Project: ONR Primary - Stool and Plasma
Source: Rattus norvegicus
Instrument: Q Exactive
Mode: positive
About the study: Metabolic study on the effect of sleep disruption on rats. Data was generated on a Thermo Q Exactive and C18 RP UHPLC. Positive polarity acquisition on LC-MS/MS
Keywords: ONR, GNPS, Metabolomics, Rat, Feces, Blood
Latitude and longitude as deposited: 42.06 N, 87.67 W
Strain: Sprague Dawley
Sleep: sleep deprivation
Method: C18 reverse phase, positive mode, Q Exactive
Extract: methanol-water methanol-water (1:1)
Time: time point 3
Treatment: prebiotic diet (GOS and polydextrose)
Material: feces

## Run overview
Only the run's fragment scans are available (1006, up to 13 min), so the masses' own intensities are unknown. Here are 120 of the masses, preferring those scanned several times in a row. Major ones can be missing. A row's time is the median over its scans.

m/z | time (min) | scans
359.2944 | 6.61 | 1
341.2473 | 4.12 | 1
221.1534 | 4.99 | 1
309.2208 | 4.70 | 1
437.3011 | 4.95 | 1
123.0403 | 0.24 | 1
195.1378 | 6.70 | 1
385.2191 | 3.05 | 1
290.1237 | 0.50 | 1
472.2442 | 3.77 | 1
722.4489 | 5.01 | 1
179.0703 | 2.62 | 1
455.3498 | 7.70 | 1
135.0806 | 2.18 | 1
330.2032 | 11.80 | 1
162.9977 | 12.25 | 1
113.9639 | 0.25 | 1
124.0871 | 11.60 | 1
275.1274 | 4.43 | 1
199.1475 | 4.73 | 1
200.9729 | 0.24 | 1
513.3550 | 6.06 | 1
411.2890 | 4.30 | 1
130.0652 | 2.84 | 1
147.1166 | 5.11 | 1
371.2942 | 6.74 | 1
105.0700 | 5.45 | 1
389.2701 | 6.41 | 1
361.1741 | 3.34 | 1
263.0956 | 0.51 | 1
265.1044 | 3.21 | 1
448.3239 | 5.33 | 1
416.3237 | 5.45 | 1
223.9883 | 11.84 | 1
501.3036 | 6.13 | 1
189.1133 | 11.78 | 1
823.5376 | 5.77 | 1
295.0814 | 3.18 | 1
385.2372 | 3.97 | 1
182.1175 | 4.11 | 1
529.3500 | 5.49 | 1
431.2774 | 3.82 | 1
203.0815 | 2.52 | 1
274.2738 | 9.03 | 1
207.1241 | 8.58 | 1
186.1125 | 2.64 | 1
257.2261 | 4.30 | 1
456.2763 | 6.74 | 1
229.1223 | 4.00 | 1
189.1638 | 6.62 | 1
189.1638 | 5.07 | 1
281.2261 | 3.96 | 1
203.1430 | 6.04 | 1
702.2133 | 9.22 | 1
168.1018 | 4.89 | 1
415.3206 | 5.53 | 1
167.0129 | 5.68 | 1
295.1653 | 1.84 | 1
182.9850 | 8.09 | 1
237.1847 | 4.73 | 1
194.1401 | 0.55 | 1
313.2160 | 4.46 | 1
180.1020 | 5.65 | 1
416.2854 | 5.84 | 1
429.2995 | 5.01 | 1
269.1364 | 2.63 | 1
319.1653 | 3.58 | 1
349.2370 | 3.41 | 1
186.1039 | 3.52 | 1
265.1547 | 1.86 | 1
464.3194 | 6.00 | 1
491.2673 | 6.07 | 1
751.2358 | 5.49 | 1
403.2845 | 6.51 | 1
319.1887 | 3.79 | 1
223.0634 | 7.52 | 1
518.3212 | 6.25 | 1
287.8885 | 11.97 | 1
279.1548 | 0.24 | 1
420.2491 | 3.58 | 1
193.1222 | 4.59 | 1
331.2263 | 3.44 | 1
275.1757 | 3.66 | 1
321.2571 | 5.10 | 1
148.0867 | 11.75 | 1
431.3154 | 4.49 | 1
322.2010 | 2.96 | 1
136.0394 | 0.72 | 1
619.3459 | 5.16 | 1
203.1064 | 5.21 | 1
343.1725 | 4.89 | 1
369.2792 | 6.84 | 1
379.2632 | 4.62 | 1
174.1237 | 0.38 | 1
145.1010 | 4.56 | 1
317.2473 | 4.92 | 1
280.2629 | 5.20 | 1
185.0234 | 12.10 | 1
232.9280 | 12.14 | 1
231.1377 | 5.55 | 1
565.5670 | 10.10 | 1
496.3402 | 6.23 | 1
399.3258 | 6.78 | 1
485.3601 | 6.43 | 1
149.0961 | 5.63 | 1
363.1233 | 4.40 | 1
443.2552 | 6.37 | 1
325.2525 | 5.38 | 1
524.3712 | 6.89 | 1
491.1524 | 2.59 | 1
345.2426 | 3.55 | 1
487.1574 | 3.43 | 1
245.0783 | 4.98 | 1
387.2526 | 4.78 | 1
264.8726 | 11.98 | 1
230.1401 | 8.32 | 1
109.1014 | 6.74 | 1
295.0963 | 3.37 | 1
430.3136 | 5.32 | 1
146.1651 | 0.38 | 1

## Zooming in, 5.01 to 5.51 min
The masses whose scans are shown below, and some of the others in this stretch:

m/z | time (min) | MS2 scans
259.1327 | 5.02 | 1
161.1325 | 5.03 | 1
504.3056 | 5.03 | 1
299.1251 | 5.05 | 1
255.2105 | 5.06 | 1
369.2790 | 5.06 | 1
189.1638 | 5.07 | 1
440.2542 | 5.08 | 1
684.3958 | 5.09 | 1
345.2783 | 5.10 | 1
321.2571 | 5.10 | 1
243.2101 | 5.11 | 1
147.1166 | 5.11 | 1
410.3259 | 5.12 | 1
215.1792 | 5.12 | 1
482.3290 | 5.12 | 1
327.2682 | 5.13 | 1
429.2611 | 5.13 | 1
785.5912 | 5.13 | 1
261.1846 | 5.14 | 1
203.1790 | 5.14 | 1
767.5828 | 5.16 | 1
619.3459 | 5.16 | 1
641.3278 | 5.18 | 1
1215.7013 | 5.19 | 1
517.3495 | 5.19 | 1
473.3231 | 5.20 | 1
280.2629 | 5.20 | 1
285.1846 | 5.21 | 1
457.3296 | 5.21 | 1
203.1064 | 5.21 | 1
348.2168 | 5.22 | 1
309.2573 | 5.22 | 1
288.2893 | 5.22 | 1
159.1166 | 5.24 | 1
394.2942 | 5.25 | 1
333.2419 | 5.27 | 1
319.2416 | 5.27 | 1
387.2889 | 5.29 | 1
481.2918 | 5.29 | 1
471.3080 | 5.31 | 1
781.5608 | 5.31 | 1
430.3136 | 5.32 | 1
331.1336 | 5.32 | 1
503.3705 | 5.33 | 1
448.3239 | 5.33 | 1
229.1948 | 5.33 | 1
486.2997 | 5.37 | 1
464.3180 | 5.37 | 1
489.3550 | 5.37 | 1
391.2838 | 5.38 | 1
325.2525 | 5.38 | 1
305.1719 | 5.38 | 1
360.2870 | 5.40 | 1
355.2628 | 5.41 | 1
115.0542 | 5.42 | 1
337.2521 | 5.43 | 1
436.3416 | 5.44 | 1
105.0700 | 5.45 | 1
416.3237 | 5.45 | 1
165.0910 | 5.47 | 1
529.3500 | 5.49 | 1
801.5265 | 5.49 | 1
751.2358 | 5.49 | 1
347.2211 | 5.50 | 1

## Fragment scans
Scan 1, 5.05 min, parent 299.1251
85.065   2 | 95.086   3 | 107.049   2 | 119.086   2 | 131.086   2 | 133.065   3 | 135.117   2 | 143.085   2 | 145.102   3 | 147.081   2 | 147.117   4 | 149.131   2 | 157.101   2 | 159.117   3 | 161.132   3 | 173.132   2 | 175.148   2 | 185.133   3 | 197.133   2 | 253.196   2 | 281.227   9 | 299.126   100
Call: Ion C16H20NaO4+, likely [M+Na]+ of C16H20O4; structure open. (p = 0.75).
Assigned peaks:
85.065 C5H9O+
95.086 C7H11+
107.049 C7H7O+ loss of C9H13NaO3
119.086 C9H11+ loss of C7H9NaO4
131.086 C10H11+ loss of C6H9NaO4
133.065 C9H9O+ loss of C7H11NaO3
135.117 C10H15+ loss of C6H5NaO4
143.085 C11H11+ loss of C5H9NaO4
145.102 C11H13+ loss of C5H7NaO4
147.081 C10H11O+ loss of C6H9NaO3
147.117 C11H15+ loss of C5H5NaO4
157.101 C12H13+ loss of C4H7NaO4
159.117 C12H15+ loss of C4H5NaO4
161.132 C12H17+ loss of C4H3NaO4
173.132 C13H17+ loss of C3H3NaO4
175.148 C13H19+ loss of C3HNaO4
185.133 C14H17+ loss of C2H3NaO4
197.133 C15H17+ loss of CH3NaO4
299.126 C16H20NaO4+ (precursor)

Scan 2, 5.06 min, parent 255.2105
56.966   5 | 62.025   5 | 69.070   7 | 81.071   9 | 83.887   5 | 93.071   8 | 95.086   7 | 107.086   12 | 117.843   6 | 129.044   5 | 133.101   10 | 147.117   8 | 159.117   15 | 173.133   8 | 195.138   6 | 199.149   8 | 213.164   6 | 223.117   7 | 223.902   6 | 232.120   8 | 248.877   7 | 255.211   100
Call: Tentative composition C19H27+. (p = 0.90).
Assigned peaks:
69.070 C5H9+ loss of C14H18
81.071 C6H9+ loss of C13H18
93.071 C7H9+ loss of C12H18
95.086 C7H11+ loss of C12H16
107.086 C8H11+ loss of C11H16
133.101 C10H13+ loss of C9H14
147.117 C11H15+ loss of C8H12
159.117 C12H15+ loss of C7H12
173.133 C13H17+ loss of C6H10
199.149 C15H19+ loss of C4H8
213.164 C16H21+ loss of C3H6
255.211 C19H27+ (precursor)

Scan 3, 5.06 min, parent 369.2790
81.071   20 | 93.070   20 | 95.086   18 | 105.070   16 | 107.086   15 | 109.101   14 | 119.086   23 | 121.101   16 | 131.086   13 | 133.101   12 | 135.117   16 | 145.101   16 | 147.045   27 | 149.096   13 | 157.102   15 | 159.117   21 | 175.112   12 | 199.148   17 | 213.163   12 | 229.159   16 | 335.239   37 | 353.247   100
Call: Ion C25H37O2+, likely [M+H-2H2O]+ of C25H40O4; structure open. (p = 0.90). Likely class: Steroids and steroid derivatives. A better scan would help confirm this.
Assigned peaks:
81.071 C6H9+
93.070 C7H9+
95.086 C7H11+
105.070 C8H9+
107.086 C8H11+
109.101 C8H13+
119.086 C9H11+
121.101 C9H13+
131.086 C10H11+
133.101 C10H13+
135.117 C10H15+
145.101 C11H13+
147.045 C9H7O2+
149.096 C10H13O+
157.102 C12H13+
159.117 C12H15+
175.112 C12H15O+ loss of C13H22O
199.148 C15H19+ loss of C10H18O2
213.163 C16H21+ loss of C9H16O2
229.159 C16H21O+ loss of C9H16O
335.239 C24H31O+
353.247 C24H33O2+ loss of CH4

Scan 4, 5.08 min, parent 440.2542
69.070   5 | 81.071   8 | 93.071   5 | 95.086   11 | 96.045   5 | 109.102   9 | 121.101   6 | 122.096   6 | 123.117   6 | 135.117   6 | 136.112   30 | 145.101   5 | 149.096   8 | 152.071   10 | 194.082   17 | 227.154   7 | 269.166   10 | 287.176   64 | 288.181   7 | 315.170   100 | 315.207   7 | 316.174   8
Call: Tentative composition C25H34N3O4+. This ion alone may not settle the call. (p = 0.70).
Assigned peaks:
69.070 C5H9+
81.071 C6H9+
93.071 C7H9+
95.086 C7H11+
96.045 C5H6NO+
109.102 C8H13+
121.101 C9H13+
122.096 C8H12N+
123.117 C9H15+
135.117 C10H15+
136.112 C9H14N+
145.101 C11H13+
149.096 C10H13O+
152.071 C8H10NO2+
194.082 C10H12NO3+
227.154 C15H19N2+
269.166 C17H21N2O+ loss of C8H13NO3
287.176 C17H23N2O2+ loss of C8H11NO2
315.170 C18H23N2O3+ loss of C7H11NO
315.207 C19H27N2O2+ loss of C6H7NO2

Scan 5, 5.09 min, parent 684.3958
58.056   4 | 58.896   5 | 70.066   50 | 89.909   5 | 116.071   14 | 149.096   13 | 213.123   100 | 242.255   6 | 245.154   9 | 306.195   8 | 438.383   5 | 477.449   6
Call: By mass alone: 149.096 C10H13O+, 116.071 C5H10NO2+.

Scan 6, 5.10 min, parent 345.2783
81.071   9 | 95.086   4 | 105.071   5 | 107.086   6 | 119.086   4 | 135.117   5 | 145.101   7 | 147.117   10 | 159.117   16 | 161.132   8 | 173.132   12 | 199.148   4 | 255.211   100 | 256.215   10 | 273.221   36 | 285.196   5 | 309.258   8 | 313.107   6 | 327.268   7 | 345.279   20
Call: The ion is C23H37O2+. (p = 0.99). Likely class: Steroids and steroid derivatives.
Assigned peaks:
81.071 C6H9+
95.086 C7H11+
105.071 C8H9+
107.086 C8H11+
119.086 C9H11+
135.117 C10H15+
145.101 C11H13+
147.117 C11H15+ loss of C12H22O2
159.117 C12H15+ loss of C11H22O2
161.132 C12H17+ loss of C11H20O2
173.132 C13H17+ loss of C10H20O2
199.148 C15H19+ loss of C8H18O2
255.211 C19H27+ loss of C4H10O2
273.221 C19H29O+ loss of C4H8O
309.258 C23H33+ loss of 2 H2O
327.268 C23H35O+ loss of H2O
345.279 C23H37O2+ (precursor)

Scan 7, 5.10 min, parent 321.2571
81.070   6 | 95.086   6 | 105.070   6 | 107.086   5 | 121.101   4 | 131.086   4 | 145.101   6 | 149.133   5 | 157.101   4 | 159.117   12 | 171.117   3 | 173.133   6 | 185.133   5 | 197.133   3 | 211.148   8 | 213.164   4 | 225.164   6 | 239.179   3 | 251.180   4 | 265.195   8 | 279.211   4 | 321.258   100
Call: Tentative composition C24H33+. A better scan would help confirm this. (p = 0.85).
Ranked candidates for C24H36O2 [M+H-2H2O]+:
0.26 CC12CCC(O)CC1=CC(O)C1C2CCC2(C)C(C3=CCCC3)CCC12
0.05 CC#CC(C)(O)C1CCC2C3CC=C4CC(O)CCC4(C)C3CCC21C
0.05 CC12CCC(C3=CCCC3)CC1=CC(O)C1C2CCC2(C)C(O)CCC12
0.03 C=CCC1(O)CC2C3CC=C4CC(O)CCC4(C)C3CCC2(C)C1=CC
0.61 not listed
Assigned peaks:
81.070 C6H9+
95.086 C7H11+
105.070 C8H9+
107.086 C8H11+
121.101 C9H13+
131.086 C10H11+ loss of C14H22
145.101 C11H13+ loss of C13H20
149.133 C11H17+ loss of C13H16
157.101 C12H13+ loss of C12H20
159.117 C12H15+ loss of C12H18
171.117 C13H15+ loss of C11H18
173.133 C13H17+ loss of C11H16
185.133 C14H17+ loss of C10H16
197.133 C15H17+ loss of C9H16
211.148 C16H19+ loss of C8H14
213.164 C16H21+ loss of C8H12
225.164 C17H21+ loss of C7H12
239.179 C18H23+ loss of C6H10
251.180 C19H23+ loss of C5H10
265.195 C20H25+ loss of C4H8
279.211 C21H27+ loss of C3H6
321.258 C24H33+ (precursor)

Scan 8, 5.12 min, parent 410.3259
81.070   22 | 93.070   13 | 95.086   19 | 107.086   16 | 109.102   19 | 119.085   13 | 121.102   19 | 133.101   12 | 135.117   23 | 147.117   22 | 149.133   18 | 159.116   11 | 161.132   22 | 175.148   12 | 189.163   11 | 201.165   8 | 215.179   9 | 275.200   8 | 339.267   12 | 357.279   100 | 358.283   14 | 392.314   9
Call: Likely Deoxycholic acid, CC(CCC(=O)O)C1CCC2C3CCC4CC(O)CCC4(C)C3CC(O)C12C or a close isomer (C24H40O4, [M+NH4]+). (p = 0.82). Likely class: Steroids and steroid derivatives.
Ranked candidates for C24H40O4 [M+NH4]+:
0.26 Deoxycholic acid, CC(CCC(=O)O)C1CCC2C3CCC4CC(O)CCC4(C)C3CC(O)C12C
0.08 Hyodeoxycholic acid, CC(CCC(=O)O)C1CCC2C3CC(O)C4CC(O)CCC4(C)C3CCC12C
0.08 ChenoDeoxyCholic acid, CC(CCC(=O)O)C1CCC2C3C(O)CC4CC(O)CCC4(C)C3CCC12C
0.04 CC(CCC(=O)O)C1CCC2C3CCC4CC(O)CCC4(C)C3C(O)CC12C
0.04 11beta,12beta-Dihydroxy-5beta-cholan-24-oic Acid, CC(CCC(=O)O)C1CCC2C3CCC4CCCCC4(C)C3C(O)C(O)C12C
0.50 not listed
Assigned peaks:
81.070 C6H9+
93.070 C7H9+
95.086 C7H11+
107.086 C8H11+
109.102 C8H13+
119.085 C9H11+
121.102 C9H13+
133.101 C10H13+
135.117 C10H15+
147.117 C11H15+
149.133 C11H17+
159.116 C12H15+
161.132 C12H17+
175.148 C13H19+
189.163 C14H21+
201.165 C15H21+
215.179 C16H23+
357.279 C24H37O2+ loss of 2 H2O + NH3

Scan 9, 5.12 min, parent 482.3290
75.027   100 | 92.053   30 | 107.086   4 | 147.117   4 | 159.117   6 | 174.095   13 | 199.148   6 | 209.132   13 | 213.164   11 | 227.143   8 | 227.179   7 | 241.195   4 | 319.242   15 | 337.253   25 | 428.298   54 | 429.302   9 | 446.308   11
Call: Tentatively CSCCNC(=O)CCC(C)C1CCC2C3C(O)CC4CC(O)CCC4(C)C3CC(O)C12C or a related isomer (C27H47NO4S, [M+H]+). (p = 0.52). Likely class: Steroids and steroid derivatives.
Ranked candidates for C27H47NO4S [M+H]+:
0.27 CSCCNC(=O)CCC(C)C1CCC2C3C(O)CC4CC(O)CCC4(C)C3CC(O)C12C
0.14 CSCCNC(=O)CCC(C)C1CCC2C3C(O)C(O)C4CC(O)CCC4(C)C3CCC12C
0.03 CSCCNC(=O)CCC(C)C1C(O)CC2C3C(O)CC4CC(O)CCC4(C)C3CCC21C (in silico)
0.56 not listed
Assigned peaks:
75.027 C3H7S+
92.053 C3H10NS+
107.086 C8H11+
147.117 C11H15+
159.117 C12H15+
174.095 C8H16NOS+
199.148 C15H19+
209.132 C16H17+
213.164 C16H21+
227.143 C16H19O+
241.195 C18H25+
319.242 C24H31+
337.253 C24H33O+
428.298 C27H42NOS+ loss of 3 H2O
446.308 C27H44NO2S+ loss of 2 H2O

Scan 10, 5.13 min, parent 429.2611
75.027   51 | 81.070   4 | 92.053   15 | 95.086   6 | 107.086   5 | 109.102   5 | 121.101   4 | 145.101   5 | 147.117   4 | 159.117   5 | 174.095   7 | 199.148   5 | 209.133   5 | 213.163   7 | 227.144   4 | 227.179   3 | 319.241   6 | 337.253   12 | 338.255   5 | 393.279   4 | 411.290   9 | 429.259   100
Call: By mass alone: 159.117 C12H15+, 147.117 C11H15+, 145.101 C11H13+, 121.101 C9H13+, 109.102 C8H13+, 107.086 C8H11+, 95.086 C7H11+, 81.070 C6H9+.

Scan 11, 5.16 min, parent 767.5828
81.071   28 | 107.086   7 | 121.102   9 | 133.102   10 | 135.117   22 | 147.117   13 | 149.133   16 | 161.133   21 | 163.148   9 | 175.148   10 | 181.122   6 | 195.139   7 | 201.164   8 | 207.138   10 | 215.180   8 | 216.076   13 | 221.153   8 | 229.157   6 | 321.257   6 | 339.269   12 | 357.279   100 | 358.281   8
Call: Tentatively CC(CCC(=O)OC1CCC2(C)C(CCC3C2CC(O)C2(C)C(C(C)CCC(=O)O)CCC32)C1)C1CCC2C3CCC4CC(O)CCC4(C)C3CC(O)C12C or a related isomer (C48H78O7, [M+H]+). (p = 0.51). Likely class: Steroids and steroid derivatives.
Assigned peaks:
81.071 C6H9+
107.086 C8H11+
121.102 C9H13+
133.102 C10H13+
135.117 C10H15+
147.117 C11H15+
149.133 C11H17+
161.133 C12H17+
163.148 C12H19+
175.148 C13H19+
181.122 C11H17O2+
195.139 C12H19O2+
201.164 C15H21+
207.138 C13H19O2+
215.180 C16H23+
221.153 C14H21O2+
339.269 C24H35O+
357.279 C24H37O2+

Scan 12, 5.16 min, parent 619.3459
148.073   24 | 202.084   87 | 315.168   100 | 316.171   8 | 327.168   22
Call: Likely Stercobilinogen, CCC1C(=O)NC(Cc2[nH]c(Cc3[nH]c(CC4NC(=O)C(C)C4CC)c(C)c3CCC(=O)O)c(CCC(=O)O)c2C)C1C (C33H48N4O6, [M+Na]+). (p = 0.77).
Ranked candidates for C33H48N4O6 [M+Na]+:
0.77 Stercobilinogen, CCC1C(=O)NC(Cc2[nH]c(Cc3[nH]c(CC4NC(=O)C(C)C4CC)c(C)c3CCC(=O)O)c(CCC(=O)O)c2C)C1C
0.23 not listed
Assigned peaks:
148.073 C7H11NNaO+
202.084 C10H13NNaO2+

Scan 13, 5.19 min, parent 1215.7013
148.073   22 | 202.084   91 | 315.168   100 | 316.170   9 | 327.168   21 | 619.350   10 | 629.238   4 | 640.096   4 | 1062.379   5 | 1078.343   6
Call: Comes out with scan 12, and together they fit one molecule, C33H48N4O6, as [M+Na]+ there and [2M+Na]+ here. The ion is then C66H96N8NaO12+.
Assigned peaks:
148.073 C7H11NNaO+

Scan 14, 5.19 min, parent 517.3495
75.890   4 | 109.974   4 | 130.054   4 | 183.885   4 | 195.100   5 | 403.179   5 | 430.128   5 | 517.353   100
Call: Tentative composition C29H50NaO6+. A better scan would help confirm this.

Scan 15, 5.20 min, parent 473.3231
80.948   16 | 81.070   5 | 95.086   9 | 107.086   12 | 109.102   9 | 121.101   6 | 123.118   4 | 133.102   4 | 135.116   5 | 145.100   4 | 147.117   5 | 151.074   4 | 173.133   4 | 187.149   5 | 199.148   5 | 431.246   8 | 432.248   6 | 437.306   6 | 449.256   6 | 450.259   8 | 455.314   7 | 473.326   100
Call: Mass differences fit H2O to 455.314. By mass alone: 173.133 C13H17+, 147.117 C11H15+, 133.102 C10H13+, 121.101 C9H13+, 109.102 C8H13+, 107.086 C8H11+, 95.086 C7H11+, 81.070 C6H9+.

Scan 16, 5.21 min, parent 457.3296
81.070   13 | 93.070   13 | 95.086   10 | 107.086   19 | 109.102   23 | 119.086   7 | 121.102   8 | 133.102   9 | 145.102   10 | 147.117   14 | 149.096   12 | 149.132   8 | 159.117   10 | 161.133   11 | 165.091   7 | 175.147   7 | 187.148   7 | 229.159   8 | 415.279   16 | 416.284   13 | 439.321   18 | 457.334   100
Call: Tentative composition C29H45O4+. A better scan would help confirm this. (p = 0.87).
Assigned peaks:
81.070 C6H9+
93.070 C7H9+
95.086 C7H11+
107.086 C8H11+
109.102 C8H13+
119.086 C9H11+
121.102 C9H13+
133.102 C10H13+
145.102 C11H13+
147.117 C11H15+
149.096 C10H13O+
149.132 C11H17+
159.117 C12H15+
161.133 C12H17+
165.091 C10H13O2+
187.148 C14H19+
229.159 C16H21O+
439.321 C29H43O3+ loss of H2O
457.334 C29H45O4+ (precursor)

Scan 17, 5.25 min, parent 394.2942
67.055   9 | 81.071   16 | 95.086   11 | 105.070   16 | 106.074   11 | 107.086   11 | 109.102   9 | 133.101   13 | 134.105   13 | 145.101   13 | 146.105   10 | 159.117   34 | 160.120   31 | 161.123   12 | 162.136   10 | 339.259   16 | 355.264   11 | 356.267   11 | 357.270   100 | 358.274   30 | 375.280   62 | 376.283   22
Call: By mass alone: 159.117 C12H15+, 145.101 C11H13+, 133.101 C10H13+, 109.102 C8H13+, 107.086 C8H11+, 105.070 C8H9+, 95.086 C7H11+, 81.071 C6H9+.

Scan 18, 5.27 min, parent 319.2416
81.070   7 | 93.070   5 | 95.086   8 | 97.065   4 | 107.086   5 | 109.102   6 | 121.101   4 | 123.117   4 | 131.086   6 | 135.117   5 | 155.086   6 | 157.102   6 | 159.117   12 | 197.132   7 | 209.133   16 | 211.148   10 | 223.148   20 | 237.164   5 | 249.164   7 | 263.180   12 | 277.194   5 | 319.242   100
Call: Tentative composition C24H31+. (p = 0.77).
Assigned peaks:
81.070 C6H9+
93.070 C7H9+
95.086 C7H11+
107.086 C8H11+
109.102 C8H13+
121.101 C9H13+ loss of C15H18
123.117 C9H15+ loss of C15H16
131.086 C10H11+ loss of C14H20
135.117 C10H15+ loss of C14H16
155.086 C12H11+ loss of C12H20
157.102 C12H13+ loss of C12H18
159.117 C12H15+ loss of C12H16
197.132 C15H17+ loss of C9H14
209.133 C16H17+ loss of C8H14
211.148 C16H19+ loss of C8H12
223.148 C17H19+ loss of C7H12
237.164 C18H21+ loss of C6H10
249.164 C19H21+ loss of C5H10
263.180 C20H23+ loss of C4H8
319.242 C24H31+ (precursor)

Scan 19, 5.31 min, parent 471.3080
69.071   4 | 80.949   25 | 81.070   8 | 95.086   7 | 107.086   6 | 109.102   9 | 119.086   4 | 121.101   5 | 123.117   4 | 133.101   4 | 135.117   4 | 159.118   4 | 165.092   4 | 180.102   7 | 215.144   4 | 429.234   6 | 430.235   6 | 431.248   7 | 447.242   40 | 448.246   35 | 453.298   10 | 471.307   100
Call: Ion C27H44NaO5+, likely [M+Na]+ of C27H44O5; structure open.

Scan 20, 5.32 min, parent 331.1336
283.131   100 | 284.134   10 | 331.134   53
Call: Mass differences fit CH4S to 283.131.

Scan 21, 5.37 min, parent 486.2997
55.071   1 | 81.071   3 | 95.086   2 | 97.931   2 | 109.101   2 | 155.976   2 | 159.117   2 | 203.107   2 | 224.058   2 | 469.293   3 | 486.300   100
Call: Tentative composition C27H45NNaO3S+. This ion alone may not settle the call. (p = 0.64).
Assigned peaks:
81.071 C6H9+
95.086 C7H11+
109.101 C8H13+
159.117 C12H15+
203.107 C13H15O2+
486.300 C27H45NNaO3S+ (precursor)

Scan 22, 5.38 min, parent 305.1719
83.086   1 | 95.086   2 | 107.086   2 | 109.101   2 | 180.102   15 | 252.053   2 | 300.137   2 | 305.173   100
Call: Tentative composition C16H26NaO4+. This ion alone may not settle the call.

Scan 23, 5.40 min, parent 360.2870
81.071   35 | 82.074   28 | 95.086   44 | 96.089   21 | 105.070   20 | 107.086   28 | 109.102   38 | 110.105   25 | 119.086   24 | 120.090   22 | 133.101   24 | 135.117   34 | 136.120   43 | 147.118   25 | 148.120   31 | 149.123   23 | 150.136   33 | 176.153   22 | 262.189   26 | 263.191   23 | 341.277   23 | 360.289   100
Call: By mass alone: 147.118 C11H15+, 135.117 C10H15+, 133.101 C10H13+, 119.086 C9H11+, 109.102 C8H13+, 107.086 C8H11+, 105.070 C8H9+, 95.086 C7H11+.

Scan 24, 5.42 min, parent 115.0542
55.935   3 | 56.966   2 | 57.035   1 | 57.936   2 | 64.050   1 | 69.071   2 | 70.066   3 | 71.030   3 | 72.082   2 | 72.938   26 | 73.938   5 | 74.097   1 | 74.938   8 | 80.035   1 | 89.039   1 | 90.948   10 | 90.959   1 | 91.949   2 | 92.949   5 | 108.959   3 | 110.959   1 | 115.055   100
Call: By mass alone: 89.039 C7H5+.

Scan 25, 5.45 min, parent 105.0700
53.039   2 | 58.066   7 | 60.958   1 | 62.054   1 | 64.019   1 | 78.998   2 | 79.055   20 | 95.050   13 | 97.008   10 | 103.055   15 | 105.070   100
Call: The ion is C8H9+.

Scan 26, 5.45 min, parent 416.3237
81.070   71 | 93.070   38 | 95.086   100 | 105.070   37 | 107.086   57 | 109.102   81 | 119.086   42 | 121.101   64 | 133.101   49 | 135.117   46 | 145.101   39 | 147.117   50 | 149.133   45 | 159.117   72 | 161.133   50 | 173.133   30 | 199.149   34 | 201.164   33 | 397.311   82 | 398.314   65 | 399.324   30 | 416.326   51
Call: The ion is C27H43O3+. (p = 0.91) Likely class: Steroids and steroid derivatives. The selected precursor is its M+1 isotope peak.

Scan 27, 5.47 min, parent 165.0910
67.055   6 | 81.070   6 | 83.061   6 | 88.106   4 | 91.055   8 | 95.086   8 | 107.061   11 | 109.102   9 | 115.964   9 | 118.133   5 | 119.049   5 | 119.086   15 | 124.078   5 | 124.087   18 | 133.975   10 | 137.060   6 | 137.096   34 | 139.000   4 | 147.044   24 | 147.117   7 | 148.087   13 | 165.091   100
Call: The ion is C10H13O2+.

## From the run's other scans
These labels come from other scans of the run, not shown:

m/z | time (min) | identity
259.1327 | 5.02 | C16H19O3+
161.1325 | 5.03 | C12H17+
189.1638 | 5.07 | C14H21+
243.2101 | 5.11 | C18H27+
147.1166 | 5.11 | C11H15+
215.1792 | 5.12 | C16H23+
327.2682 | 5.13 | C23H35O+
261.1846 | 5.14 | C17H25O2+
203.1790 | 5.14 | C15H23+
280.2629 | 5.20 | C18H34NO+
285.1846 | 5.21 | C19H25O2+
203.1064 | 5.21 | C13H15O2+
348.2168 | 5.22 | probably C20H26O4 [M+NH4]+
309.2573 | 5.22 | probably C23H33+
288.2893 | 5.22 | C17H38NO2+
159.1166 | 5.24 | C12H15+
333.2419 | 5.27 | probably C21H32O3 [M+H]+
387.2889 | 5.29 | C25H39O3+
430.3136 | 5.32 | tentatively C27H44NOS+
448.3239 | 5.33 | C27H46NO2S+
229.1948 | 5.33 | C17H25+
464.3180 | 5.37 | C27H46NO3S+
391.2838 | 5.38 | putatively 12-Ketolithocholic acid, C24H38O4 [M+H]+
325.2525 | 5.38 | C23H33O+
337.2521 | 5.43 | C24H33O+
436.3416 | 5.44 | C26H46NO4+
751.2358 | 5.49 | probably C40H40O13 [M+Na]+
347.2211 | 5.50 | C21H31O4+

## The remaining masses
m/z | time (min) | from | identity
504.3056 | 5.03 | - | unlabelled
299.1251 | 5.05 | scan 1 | probably C16H20O4 [M+Na]+
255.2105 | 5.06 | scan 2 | tentatively C19H27+
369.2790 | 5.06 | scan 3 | probably C25H40O4 [M+H-2H2O]+
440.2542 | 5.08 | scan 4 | tentatively C25H34N3O4+
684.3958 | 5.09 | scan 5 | unlabelled
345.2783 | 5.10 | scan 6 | C23H37O2+
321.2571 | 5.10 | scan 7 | tentatively C24H33+
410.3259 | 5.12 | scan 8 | likely Deoxycholic acid or an isomer, C24H40O4 [M+NH4]+
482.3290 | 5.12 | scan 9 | tentatively CSCCNC(=O)CCC(C)C1CCC2C3C(O)CC4CC(O)CCC4(C)C3CC(O)C12C or an isomer, C27H47NO4S [M+H]+
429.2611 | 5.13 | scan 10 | unlabelled
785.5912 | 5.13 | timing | probably [2M+H]+ of the molecule that gives 410.3259 (likely Deoxycholic acid or an isomer)
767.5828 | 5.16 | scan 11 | tentatively CC(CCC(=O)OC1CCC2(C)C(CCC3C2CC(O)C2(C)C(C(C)CCC(=O)O)CCC32)C1)C1CCC2C3CCC4CC(O)CCC4(C)C3CC(O)C12C or an isomer, C48H78O7 [M+H]+
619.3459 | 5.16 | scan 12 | likely Stercobilinogen, C33H48N4O6 [M+Na]+
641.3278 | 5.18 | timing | probably [M+2Na-H]+ of the molecule that gives 619.3459 (likely Stercobilinogen)
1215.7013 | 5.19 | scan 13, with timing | probably [2M+Na]+ of the molecule that gives 619.3459 (likely Stercobilinogen)
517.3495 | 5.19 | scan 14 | tentatively C29H50NaO6+
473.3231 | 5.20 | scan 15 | unlabelled
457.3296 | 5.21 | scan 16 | tentatively C29H45O4+
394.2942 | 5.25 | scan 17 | unlabelled
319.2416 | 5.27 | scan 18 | tentatively C24H31+
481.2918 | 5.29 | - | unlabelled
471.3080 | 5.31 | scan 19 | probably C27H44O5 [M+Na]+
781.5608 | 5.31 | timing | probably [2M+H]+ of the molecule that gives 391.2838 (putatively 12-Ketolithocholic acid)
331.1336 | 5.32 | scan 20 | unlabelled
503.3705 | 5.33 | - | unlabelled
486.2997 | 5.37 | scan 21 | tentatively C27H45NNaO3S+
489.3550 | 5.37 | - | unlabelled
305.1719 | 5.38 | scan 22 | tentatively C16H26NaO4+
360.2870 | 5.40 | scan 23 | unlabelled
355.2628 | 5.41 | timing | probably [M+H-2H2O]+ of the molecule that gives 391.2838 (putatively 12-Ketolithocholic acid)
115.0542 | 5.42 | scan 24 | unlabelled
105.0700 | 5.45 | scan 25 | probably C8H9+
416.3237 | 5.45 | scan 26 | perhaps an isotope peak of C27H43O3+
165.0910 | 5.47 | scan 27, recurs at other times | probably C10H13O2+ (perhaps background, or a peak's tail)
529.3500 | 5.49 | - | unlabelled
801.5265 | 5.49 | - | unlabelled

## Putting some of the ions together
- At 5.12 min, 2 masses probably come from one molecule, likely Deoxycholic acid or an isomer (C24H40O4): 410.3259 [M+NH4]+ and 785.5912 [2M+H]+.
- At 5.16 min, 3 masses probably come from one molecule, likely Stercobilinogen (C33H48N4O6): 619.3459 [M+Na]+, 641.3278 [M+2Na-H]+ and 1215.7013 [2M+Na]+.
- At 5.38 min, 3 masses probably come from one molecule, putatively 12-Ketolithocholic acid (C24H38O4): 391.2838 [M+H]+, 355.2628 [M+H-2H2O]+ and 781.5608 [2M+H]+.